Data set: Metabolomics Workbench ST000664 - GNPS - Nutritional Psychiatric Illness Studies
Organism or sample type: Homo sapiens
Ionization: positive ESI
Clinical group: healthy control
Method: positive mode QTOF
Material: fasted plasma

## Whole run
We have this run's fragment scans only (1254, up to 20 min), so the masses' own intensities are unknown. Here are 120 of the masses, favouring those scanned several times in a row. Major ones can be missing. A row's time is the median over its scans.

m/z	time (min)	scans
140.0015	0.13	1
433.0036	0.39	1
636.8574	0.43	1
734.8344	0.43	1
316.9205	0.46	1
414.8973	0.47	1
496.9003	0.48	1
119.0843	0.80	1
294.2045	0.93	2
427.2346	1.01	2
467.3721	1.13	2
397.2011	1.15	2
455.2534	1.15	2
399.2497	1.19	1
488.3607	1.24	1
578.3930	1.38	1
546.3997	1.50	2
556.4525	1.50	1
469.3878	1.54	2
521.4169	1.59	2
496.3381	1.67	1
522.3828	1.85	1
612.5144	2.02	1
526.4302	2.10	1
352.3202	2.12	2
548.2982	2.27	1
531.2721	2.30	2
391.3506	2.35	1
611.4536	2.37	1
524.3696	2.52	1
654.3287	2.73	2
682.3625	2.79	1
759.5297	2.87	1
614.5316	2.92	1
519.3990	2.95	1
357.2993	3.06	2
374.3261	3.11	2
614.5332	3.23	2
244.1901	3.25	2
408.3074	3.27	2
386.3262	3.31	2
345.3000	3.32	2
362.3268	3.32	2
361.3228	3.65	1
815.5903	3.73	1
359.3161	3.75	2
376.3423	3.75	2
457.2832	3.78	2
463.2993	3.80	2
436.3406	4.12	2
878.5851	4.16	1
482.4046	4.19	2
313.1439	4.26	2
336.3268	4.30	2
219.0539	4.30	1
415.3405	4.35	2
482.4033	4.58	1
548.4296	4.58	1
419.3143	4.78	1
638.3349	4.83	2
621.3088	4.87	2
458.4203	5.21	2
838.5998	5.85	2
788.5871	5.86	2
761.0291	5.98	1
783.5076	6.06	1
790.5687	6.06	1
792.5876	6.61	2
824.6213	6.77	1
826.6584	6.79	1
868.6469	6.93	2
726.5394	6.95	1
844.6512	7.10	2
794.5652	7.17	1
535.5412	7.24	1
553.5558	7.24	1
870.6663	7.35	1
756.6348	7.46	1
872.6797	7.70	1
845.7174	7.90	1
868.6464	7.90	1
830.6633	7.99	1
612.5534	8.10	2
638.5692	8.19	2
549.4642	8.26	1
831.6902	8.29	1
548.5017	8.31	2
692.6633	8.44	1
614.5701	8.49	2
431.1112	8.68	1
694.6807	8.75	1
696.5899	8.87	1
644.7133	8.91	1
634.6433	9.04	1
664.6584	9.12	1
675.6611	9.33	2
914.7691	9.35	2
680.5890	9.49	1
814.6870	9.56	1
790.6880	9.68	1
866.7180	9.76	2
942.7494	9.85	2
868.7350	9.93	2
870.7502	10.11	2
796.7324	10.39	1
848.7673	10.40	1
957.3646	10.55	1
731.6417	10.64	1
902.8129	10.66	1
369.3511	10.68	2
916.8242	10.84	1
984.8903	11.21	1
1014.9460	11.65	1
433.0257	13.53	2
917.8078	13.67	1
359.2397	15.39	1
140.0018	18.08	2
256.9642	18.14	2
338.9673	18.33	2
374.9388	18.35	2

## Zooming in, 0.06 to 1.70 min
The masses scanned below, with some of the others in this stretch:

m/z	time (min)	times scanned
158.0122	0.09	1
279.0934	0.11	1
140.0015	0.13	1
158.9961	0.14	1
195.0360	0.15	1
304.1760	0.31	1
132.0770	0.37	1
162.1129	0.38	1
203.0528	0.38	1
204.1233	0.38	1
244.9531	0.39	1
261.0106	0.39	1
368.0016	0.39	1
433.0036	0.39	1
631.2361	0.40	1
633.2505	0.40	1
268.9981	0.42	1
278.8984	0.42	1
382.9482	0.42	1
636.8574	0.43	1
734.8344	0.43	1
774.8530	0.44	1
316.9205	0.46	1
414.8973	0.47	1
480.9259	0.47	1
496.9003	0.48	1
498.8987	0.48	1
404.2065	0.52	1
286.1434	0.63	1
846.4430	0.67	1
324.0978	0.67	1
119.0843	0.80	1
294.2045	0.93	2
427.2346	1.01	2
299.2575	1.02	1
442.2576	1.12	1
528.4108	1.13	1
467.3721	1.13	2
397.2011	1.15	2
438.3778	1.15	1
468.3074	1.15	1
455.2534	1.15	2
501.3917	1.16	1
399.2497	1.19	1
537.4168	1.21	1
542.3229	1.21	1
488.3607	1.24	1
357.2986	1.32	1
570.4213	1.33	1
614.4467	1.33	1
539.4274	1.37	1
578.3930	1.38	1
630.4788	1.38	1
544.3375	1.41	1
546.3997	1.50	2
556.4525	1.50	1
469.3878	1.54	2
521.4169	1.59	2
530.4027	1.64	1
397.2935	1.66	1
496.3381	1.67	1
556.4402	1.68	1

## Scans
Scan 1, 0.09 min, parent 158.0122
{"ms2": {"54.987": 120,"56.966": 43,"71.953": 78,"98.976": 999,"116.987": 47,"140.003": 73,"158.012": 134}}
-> Likely inorganic or metal-containing ion.

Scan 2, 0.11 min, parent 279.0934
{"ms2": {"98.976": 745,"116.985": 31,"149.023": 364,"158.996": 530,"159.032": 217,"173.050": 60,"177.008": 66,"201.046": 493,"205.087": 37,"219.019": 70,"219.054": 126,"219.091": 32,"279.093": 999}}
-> Ion formula C18H16OP+; adduct and structure open. Much of the strong signal is not assigned to this ion.

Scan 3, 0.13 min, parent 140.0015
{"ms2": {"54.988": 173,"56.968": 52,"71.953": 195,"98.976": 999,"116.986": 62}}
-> Likely inorganic or metal-containing ion.

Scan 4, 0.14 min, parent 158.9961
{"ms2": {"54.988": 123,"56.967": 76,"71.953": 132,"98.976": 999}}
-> Likely inorganic or metal-containing ion.

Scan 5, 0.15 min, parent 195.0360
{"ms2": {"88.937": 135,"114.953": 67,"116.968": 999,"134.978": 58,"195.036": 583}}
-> Likely inorganic or metal-containing ion.

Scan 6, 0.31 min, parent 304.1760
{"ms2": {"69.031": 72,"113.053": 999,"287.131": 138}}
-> Ion formula probably C14H26NO6+. Much of the strong signal is not assigned to this ion.

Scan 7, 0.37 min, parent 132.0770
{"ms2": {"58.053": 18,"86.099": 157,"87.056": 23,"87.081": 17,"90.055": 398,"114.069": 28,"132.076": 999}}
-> Likely Creatine, CN(CC(=O)O)C(=N)N (C4H9N3O2, [M+H]+). A better scan would help confirm this.
Assigned peaks: 87.056 C3H7N2O+ (loss of CH3NO); 90.055 C3H8NO2+ (loss of CH2N2); 132.076 C4H10N3O2+ (precursor)
Structure candidates for C4H9N3O2 [M+H]+, most likely first: Creatine, CN(CC(=O)O)C(=N)N, p=0.87; none of these, p=0.13

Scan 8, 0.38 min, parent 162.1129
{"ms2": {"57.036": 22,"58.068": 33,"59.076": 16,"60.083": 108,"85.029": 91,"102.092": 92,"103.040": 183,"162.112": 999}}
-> Ion formula C7H16NO3+; adduct and structure open.
Assigned peaks: 85.029 C4H5O2+; 102.092 C5H12NO+ (loss of C2H4O2); 103.040 C4H7O3+ (loss of C3H9N); 162.112 C7H16NO3+ (precursor)

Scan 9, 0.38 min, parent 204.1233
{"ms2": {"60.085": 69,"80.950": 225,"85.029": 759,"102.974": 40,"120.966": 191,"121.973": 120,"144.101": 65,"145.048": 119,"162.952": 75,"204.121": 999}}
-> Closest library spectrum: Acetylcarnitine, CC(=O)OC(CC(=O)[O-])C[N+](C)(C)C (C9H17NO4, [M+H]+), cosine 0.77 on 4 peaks; too weak to name it. Formula: undetermined. By mass alone: 85.029 C4H5O2+.

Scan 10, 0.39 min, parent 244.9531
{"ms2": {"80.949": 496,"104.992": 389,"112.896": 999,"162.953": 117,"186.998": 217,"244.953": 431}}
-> Likely inorganic or metal-containing ion.

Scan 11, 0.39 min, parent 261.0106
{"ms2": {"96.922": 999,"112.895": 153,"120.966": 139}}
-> Likely inorganic or metal-containing ion.

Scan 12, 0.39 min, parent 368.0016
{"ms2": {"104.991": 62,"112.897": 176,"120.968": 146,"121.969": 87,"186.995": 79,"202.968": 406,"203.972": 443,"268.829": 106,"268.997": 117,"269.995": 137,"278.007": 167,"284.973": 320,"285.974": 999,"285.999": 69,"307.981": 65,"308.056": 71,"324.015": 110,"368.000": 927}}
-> Likely inorganic or metal-containing ion.

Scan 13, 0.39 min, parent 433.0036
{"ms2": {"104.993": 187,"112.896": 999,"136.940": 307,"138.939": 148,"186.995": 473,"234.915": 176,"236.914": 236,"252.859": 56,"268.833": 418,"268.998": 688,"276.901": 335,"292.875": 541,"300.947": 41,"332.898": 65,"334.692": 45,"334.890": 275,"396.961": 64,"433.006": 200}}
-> Likely inorganic or metal-containing ion.

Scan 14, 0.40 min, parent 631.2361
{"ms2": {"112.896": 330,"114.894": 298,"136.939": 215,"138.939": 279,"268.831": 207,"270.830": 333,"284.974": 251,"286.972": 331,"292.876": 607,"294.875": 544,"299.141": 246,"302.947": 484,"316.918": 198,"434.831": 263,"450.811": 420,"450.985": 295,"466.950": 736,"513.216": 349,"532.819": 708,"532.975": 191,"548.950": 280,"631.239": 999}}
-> Ion formula probably C30H40NaO13+. A better scan would help confirm this. Much of the strong signal is not assigned to this ion.

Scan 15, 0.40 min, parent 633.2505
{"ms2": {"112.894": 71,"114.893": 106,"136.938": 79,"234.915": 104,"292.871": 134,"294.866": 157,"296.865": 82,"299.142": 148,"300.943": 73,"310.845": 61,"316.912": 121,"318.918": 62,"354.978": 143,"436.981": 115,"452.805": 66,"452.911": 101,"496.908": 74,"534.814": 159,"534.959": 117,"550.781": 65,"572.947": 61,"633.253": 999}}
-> Ion formula C33H37N4O9+; adduct and structure open. A better scan would help confirm this.

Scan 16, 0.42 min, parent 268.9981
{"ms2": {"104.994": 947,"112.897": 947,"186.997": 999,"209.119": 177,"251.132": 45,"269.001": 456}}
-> Likely salt cluster ion: C6H9O6Na4+.

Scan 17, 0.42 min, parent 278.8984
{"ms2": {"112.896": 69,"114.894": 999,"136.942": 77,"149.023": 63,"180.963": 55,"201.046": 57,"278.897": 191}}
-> Likely inorganic or metal-containing ion.

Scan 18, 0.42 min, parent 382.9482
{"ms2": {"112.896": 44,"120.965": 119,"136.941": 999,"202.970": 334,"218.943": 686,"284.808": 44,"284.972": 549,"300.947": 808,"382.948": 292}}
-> Likely inorganic or metal-containing ion.

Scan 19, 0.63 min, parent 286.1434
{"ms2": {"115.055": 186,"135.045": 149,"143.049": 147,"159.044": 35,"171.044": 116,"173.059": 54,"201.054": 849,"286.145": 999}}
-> Level 2: Piperine | C17H19NO3 | [M+H]+ | O=C(C=CC=Cc1ccc2c(c1)OCO2)N1CCCCC1.
Assigned peaks: 115.055 C9H7+; 135.045 C8H7O2+; 143.049 C10H7O+; 159.044 C10H7O2+; 171.044 C11H7O2+; 173.059 C11H9O2+ (piece *C=CC=Cc1ccc2c(c1)OCO2); 201.054 C12H9O3+ (piece *C(=O)C=CC=Cc1ccc2c(c1)OCO2); 286.145 C17H20NO3+ (precursor)

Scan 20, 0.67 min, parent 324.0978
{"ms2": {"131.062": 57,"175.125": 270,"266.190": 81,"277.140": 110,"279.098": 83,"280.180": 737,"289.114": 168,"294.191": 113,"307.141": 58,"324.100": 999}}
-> Appears at about the same time as scan 19, and the two masses fit one molecule, C17H19NO3, as [M+H]+ there and [M+K]+ here. That would make the ion C17H19KNO3+.

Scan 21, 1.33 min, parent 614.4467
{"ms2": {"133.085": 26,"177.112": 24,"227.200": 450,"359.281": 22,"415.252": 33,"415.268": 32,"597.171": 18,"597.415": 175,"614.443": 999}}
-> Ion formula probably C30H64NO11+. This spectrum alone may not be enough to confirm it.
Assigned peaks: 177.112 C8H17O4+; 227.200 C14H27O2+; 415.252 C18H39O10+; 614.443 C30H64NO11+ (precursor)
Structure candidates for C30H60O11 [M+NH4]+, most likely first: CCCCCCCCCCCC(=O)OCCOCCOCCOCCOCCOCCOCCOCCOCCO, p=0.45; none of these, p=0.55

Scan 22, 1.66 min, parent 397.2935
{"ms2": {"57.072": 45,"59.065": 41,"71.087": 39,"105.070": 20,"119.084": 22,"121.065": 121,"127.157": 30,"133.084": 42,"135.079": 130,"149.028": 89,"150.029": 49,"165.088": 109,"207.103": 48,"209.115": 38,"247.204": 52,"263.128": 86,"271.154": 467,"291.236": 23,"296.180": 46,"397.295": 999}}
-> Ion formula C23H41O5+; adduct and structure open. Another ion of the same compound would help confirm this.
Assigned peaks: 105.070 C8H9+; 121.065 C8H9O+; 207.103 C12H15O3+; 247.204 C17H27O+; 271.154 C14H23O5+; 397.295 C23H41O5+ (precursor)

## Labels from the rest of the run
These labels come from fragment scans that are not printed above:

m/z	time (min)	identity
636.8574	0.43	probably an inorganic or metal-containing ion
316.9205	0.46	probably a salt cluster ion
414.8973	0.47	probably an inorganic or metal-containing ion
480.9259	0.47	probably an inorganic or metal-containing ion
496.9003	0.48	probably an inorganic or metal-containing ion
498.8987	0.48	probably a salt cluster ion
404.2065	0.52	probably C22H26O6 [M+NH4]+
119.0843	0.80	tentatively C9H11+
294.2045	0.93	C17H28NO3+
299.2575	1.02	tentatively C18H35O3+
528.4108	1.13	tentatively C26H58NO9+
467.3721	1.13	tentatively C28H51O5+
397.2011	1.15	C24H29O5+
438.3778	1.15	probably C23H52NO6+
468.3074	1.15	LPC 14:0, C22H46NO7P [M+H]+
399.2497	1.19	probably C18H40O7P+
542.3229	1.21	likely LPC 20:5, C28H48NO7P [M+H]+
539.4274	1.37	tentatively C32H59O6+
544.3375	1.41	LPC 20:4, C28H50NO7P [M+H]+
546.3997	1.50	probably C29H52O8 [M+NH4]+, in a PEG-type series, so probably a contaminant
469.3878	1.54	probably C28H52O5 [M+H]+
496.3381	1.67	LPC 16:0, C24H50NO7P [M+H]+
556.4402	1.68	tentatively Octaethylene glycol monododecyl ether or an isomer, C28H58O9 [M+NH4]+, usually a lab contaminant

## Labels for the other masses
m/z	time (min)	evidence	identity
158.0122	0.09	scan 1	probably an inorganic or metal-containing ion
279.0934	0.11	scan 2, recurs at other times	probably C18H16OP+ (the spectrum may be mixed) (perhaps background, or a peak's tail)
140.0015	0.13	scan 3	probably an inorganic or metal-containing ion
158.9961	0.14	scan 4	probably an inorganic or metal-containing ion
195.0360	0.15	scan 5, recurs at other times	probably an inorganic or metal-containing ion (perhaps background, or a peak's tail)
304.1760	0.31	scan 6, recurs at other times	tentatively C14H26NO6+ (the spectrum may be mixed) (perhaps background, or a peak's tail)
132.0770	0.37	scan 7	likely Creatine, C4H9N3O2 [M+H]+
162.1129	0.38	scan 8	C7H16NO3+
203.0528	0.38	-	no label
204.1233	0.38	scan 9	no label
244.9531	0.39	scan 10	probably an inorganic or metal-containing ion
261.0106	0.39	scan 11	probably an inorganic or metal-containing ion
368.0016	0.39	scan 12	probably an inorganic or metal-containing ion
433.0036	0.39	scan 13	probably an inorganic or metal-containing ion
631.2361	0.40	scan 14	tentatively C30H40NaO13+ (the spectrum may be mixed)
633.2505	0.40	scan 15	probably C33H37N4O9+
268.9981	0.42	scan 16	probably a salt cluster ion
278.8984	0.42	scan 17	probably an inorganic or metal-containing ion
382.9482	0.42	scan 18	probably an inorganic or metal-containing ion
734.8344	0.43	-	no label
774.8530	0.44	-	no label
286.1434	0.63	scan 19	putatively Piperine, C17H19NO3 [M+H]+
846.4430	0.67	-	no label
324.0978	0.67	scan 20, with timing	probably [M+K]+ of the molecule that gives 286.1434 (putatively Piperine)
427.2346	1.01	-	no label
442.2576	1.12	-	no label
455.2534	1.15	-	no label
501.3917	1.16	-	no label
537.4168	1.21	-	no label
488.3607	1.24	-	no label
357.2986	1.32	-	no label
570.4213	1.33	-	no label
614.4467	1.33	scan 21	tentatively C30H64NO11+
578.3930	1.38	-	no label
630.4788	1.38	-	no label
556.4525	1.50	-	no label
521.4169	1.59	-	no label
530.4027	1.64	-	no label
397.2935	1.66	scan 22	probably C23H41O5+

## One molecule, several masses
- At 0.63 min, 2 masses probably come from one molecule, putatively Piperine (C17H19NO3): 286.1434 [M+H]+ and 324.0978 [M+K]+.